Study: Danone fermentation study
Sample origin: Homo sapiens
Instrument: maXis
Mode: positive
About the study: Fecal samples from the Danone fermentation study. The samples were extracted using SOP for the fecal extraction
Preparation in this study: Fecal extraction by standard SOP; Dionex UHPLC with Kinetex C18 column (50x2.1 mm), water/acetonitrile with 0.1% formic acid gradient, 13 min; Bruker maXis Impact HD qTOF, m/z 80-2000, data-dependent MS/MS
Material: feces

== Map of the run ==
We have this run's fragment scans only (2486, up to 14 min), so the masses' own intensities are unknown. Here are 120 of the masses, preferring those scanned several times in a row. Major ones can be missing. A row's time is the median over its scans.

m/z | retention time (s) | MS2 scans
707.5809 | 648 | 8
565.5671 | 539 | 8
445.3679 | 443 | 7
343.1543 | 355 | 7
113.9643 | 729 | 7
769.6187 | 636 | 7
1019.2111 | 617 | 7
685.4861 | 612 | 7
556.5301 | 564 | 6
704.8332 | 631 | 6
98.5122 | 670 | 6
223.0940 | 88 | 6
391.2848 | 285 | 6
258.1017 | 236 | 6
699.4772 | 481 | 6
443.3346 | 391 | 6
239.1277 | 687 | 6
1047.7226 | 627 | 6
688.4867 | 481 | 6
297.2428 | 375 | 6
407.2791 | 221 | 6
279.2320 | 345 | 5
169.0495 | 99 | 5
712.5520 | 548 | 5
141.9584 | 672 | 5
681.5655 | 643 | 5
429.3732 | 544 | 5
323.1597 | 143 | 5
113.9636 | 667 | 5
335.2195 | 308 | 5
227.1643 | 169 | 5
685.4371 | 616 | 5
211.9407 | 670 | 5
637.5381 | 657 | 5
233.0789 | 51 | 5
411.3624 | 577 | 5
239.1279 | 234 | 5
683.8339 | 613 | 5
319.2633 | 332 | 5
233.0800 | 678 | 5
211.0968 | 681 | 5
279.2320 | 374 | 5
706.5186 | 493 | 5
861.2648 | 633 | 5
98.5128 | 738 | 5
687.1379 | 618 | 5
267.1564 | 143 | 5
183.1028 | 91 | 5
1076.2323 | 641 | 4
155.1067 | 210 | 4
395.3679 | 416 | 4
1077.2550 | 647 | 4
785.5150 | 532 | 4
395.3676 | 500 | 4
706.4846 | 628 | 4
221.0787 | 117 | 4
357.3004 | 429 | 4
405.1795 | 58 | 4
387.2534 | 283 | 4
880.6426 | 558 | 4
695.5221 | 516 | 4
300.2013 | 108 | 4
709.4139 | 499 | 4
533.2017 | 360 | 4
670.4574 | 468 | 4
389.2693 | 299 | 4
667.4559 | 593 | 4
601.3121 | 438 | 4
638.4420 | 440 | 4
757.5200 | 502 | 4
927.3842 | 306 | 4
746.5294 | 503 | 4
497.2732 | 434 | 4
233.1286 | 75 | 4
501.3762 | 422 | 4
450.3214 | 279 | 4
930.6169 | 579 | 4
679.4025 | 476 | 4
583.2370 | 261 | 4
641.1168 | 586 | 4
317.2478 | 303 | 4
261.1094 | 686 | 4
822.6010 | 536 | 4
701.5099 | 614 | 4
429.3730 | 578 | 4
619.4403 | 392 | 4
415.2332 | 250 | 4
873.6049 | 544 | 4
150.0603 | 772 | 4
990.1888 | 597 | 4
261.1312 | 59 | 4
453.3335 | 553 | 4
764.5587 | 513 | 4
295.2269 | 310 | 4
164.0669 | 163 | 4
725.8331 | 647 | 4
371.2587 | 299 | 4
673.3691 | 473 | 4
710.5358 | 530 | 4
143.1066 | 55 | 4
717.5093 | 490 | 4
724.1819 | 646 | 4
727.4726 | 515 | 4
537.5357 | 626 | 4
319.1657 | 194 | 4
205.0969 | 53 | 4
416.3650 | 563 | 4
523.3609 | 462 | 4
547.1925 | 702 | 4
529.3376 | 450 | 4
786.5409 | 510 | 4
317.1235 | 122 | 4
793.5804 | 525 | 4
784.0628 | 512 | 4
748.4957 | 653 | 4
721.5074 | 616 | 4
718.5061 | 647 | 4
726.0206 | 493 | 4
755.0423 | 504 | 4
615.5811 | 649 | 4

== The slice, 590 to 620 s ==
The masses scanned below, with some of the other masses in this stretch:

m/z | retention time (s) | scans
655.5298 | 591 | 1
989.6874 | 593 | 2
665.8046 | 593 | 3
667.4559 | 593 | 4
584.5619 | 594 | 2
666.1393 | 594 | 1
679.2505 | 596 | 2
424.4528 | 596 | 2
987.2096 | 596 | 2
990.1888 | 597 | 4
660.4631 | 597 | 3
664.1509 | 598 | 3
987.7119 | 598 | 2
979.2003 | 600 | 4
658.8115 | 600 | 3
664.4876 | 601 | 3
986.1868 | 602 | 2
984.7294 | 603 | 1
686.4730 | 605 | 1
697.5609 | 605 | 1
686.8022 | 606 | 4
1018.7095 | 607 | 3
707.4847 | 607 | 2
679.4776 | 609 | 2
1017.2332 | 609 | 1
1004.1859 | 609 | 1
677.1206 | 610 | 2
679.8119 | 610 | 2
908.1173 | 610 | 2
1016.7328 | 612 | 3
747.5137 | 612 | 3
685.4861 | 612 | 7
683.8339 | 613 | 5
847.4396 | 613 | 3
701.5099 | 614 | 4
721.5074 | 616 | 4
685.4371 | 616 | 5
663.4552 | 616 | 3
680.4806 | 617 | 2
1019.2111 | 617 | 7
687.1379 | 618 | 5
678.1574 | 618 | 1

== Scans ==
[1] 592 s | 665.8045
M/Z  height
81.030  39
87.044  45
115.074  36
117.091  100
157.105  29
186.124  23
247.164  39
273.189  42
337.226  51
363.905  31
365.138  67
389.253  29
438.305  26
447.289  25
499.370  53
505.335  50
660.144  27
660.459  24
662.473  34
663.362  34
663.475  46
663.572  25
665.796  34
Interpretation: Reads as inorganic or metal-containing ion. A better scan would help confirm this.

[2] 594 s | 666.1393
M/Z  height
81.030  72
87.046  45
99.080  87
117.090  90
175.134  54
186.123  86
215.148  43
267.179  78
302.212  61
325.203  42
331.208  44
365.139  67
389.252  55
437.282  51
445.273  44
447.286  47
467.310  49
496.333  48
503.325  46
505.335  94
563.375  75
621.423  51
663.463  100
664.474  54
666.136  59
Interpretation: Reads as inorganic or metal-containing ion. A better scan would help confirm this.

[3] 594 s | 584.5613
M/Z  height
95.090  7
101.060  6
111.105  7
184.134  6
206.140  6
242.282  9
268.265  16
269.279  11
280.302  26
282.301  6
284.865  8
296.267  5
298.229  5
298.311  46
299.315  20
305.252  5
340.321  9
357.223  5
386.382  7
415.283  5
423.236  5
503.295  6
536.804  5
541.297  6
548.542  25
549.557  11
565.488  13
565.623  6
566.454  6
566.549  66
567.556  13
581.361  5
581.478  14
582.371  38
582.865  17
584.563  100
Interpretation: C36H74NO4+; most likely C36H73NO4 as [M+H]+. No structure assigned.

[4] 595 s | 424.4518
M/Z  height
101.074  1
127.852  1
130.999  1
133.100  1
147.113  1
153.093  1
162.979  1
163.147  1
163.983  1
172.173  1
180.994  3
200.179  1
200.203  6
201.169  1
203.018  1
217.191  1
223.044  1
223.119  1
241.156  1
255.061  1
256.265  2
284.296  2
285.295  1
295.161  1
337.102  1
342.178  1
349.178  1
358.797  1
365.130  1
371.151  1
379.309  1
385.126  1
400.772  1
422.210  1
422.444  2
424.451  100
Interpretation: Ion formula probably C28H58NO+. A better scan would help confirm this.

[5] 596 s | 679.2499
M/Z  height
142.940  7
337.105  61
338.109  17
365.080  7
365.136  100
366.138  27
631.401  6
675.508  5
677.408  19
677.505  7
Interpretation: Ranked ion formulas (unconfirmed): C27H43N4O14S+, score 0.16. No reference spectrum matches.

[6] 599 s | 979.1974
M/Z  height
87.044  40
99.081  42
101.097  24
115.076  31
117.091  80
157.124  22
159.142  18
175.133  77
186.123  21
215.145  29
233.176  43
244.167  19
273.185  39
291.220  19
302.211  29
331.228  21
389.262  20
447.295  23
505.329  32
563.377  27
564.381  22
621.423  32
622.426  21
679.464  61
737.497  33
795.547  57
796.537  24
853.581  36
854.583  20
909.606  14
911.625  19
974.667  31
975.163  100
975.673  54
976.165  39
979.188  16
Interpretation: By mass alone: 117.091 C6H13O2+, 101.097 C6H13O+, 87.044 C4H7O2+. No confident formula. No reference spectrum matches.

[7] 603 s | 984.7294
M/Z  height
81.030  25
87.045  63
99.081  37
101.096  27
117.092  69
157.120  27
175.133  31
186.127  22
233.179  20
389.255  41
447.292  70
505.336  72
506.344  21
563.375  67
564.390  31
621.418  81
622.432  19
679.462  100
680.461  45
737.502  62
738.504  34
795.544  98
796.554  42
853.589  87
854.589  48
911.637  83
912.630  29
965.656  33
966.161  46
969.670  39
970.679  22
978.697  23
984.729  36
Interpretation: By mass alone: 101.096 C6H13O+, 99.081 C6H11O+, 87.045 C4H7O2+. No confident formula. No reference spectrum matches.

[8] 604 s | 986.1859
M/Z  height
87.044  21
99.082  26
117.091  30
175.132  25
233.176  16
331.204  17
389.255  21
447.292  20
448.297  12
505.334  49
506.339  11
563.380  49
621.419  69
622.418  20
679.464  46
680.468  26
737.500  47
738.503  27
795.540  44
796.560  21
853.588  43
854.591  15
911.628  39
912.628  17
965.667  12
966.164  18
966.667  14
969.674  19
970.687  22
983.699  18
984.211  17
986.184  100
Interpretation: By mass alone: 117.091 C6H13O2+, 87.044 C4H7O2+. No confident formula. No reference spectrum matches.

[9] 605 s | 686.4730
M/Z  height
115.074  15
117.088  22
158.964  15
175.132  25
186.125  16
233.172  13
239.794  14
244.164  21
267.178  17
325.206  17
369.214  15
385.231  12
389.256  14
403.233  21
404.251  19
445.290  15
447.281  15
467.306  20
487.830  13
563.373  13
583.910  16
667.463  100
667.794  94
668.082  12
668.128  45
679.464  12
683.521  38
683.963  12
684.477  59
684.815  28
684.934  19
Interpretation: Ion formula probably C34H64N5O9+. A better scan would help confirm this.

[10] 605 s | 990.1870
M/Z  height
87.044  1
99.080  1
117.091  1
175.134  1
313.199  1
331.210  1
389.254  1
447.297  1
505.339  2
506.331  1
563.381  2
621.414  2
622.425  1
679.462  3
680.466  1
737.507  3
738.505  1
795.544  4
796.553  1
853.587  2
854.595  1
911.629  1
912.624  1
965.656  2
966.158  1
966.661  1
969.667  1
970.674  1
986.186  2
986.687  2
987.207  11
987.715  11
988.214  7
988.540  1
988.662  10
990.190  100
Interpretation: By mass alone: 117.091 C6H13O2+, 99.080 C6H11O+, 87.044 C4H7O2+. No confident formula. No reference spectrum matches.

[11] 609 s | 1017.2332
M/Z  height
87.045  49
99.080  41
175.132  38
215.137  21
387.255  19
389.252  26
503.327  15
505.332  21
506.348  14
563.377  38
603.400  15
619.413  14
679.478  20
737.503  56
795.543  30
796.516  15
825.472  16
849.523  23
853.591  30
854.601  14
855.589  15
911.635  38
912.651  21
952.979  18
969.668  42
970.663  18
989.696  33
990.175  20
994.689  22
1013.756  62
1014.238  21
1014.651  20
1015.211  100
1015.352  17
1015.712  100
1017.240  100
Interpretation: By mass alone: 99.080 C6H11O+, 87.045 C4H7O2+. No confident formula. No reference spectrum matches.

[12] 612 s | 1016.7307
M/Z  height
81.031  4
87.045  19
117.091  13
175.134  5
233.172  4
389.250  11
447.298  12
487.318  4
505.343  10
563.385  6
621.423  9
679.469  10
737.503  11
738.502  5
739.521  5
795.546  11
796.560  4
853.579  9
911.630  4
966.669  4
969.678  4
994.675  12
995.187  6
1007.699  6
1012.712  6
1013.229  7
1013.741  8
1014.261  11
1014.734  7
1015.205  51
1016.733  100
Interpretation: By mass alone: 117.091 C6H13O2+, 87.045 C4H7O2+. No confident formula. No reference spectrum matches.

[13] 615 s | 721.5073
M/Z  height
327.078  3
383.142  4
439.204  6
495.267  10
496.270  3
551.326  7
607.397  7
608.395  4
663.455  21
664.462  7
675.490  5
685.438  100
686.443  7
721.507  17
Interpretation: Ion formula probably C44H70N2O4P+. Another ion of the same compound would help confirm this. Much of the strong signal is not assigned to this ion.

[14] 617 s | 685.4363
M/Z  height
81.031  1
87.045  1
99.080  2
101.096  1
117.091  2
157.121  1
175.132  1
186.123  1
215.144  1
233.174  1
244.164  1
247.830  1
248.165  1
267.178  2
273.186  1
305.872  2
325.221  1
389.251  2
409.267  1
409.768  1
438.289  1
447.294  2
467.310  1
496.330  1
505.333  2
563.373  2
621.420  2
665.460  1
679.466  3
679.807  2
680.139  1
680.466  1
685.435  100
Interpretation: Ion formula probably C42H63NaO4P+. Another ion of the same compound would help confirm this.

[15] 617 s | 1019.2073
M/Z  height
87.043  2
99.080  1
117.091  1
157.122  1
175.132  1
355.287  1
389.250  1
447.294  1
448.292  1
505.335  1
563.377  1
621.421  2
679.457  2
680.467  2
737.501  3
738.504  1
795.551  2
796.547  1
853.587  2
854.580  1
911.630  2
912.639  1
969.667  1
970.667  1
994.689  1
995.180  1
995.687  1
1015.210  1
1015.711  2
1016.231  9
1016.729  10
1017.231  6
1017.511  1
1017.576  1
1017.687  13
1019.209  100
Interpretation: By mass alone: 157.122 C9H17O2+, 117.091 C6H13O2+, 99.080 C6H11O+, 87.043 C4H7O2+. No confident formula. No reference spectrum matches.

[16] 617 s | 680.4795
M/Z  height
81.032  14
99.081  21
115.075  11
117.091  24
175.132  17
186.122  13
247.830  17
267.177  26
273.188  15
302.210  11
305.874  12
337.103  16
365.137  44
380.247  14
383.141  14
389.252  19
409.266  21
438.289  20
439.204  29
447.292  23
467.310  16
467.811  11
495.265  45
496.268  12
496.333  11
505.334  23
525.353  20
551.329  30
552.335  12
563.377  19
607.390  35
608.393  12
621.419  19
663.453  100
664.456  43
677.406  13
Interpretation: [M+NH4]+ of C42H63O4P, probably Tris(2,4-di-tert-butylphenyl)phosphate, CC(C)(C)c1ccc(OP(=O)(Oc2ccc(C(C)(C)C)cc2C(C)(C)C)Oc2ccc(C(C)(C)C)cc2C(C)(C)C)c(C(C)(C)C)c1.

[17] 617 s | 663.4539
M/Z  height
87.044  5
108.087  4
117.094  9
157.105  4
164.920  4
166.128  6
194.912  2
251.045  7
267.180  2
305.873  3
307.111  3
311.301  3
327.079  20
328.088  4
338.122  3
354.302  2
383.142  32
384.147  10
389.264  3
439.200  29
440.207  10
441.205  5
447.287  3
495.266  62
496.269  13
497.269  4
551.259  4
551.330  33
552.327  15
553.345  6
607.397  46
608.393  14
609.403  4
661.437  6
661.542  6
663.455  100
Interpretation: Comes out with scan 16, and the two masses fit one molecule, C42H63O4P, as [M+NH4]+ there and [M+H]+ here. Tris(2,4-di-tert-butylphenyl)phosphate, CC(C)(C)c1ccc(OP(=O)(Oc2ccc(C(C)(C)C)cc2C(C)(C)C)Oc2ccc(C(C)(C)C)cc2C(C)(C)C)c(C(C)(C)C)c1; C42H63O4P, [M+H]+. No standard was run.

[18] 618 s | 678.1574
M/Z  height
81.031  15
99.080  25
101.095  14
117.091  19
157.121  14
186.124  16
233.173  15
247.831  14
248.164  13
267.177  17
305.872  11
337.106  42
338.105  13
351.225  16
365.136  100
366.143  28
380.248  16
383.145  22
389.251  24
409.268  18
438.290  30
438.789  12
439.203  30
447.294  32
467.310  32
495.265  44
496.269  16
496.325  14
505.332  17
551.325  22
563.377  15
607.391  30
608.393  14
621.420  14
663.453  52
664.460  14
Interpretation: By mass alone: 117.091 C6H13O2+, 99.080 C6H11O+. No confident formula. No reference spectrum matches.

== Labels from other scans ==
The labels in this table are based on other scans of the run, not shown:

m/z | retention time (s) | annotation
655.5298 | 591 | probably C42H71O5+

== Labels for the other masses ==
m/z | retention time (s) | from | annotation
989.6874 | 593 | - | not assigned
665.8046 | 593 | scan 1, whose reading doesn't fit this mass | not assigned
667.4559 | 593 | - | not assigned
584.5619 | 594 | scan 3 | probably C36H73NO4 [M+H]+
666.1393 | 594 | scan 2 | probably an inorganic or metal-containing ion
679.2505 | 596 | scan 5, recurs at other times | not assigned (perhaps background, or a peak's tail)
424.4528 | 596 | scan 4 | tentatively C28H58NO+
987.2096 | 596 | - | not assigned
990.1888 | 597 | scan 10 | not assigned
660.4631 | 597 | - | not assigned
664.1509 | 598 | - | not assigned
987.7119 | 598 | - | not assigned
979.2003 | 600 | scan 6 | not assigned
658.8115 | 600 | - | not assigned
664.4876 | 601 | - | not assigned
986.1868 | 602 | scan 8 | not assigned
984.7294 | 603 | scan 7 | not assigned
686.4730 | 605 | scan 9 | tentatively C34H64N5O9+
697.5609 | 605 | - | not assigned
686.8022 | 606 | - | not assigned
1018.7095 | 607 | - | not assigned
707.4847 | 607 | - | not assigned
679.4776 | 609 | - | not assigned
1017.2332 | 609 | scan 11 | not assigned
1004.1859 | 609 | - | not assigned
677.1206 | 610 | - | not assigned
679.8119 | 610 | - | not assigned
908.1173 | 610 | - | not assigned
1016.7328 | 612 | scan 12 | not assigned
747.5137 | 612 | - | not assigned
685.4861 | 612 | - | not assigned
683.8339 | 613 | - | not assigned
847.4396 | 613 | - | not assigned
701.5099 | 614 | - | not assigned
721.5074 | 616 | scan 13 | tentatively C44H70N2O4P+ (the spectrum may be mixed)
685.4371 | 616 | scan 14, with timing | probably [M+Na]+ of the molecule that gives 663.4552 (likely Tris(2,4-di-tert-butylphenyl)phosphate), usually a lab contaminant
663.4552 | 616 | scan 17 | likely Tris(2,4-di-tert-butylphenyl)phosphate, C42H63O4P [M+H]+, usually a lab contaminant
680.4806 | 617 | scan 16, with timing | probably [M+NH4]+ of the molecule that gives 663.4552 (likely Tris(2,4-di-tert-butylphenyl)phosphate), usually a lab contaminant
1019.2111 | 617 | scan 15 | not assigned
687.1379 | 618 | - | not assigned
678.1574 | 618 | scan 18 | not assigned

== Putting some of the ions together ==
- At 616 s, 3 masses probably come from one molecule, likely Tris(2,4-di-tert-butylphenyl)phosphate (C42H63O4P), usually a lab contaminant: 663.4552 [M+H]+, 685.4371 [M+Na]+ and 680.4806 [M+NH4]+.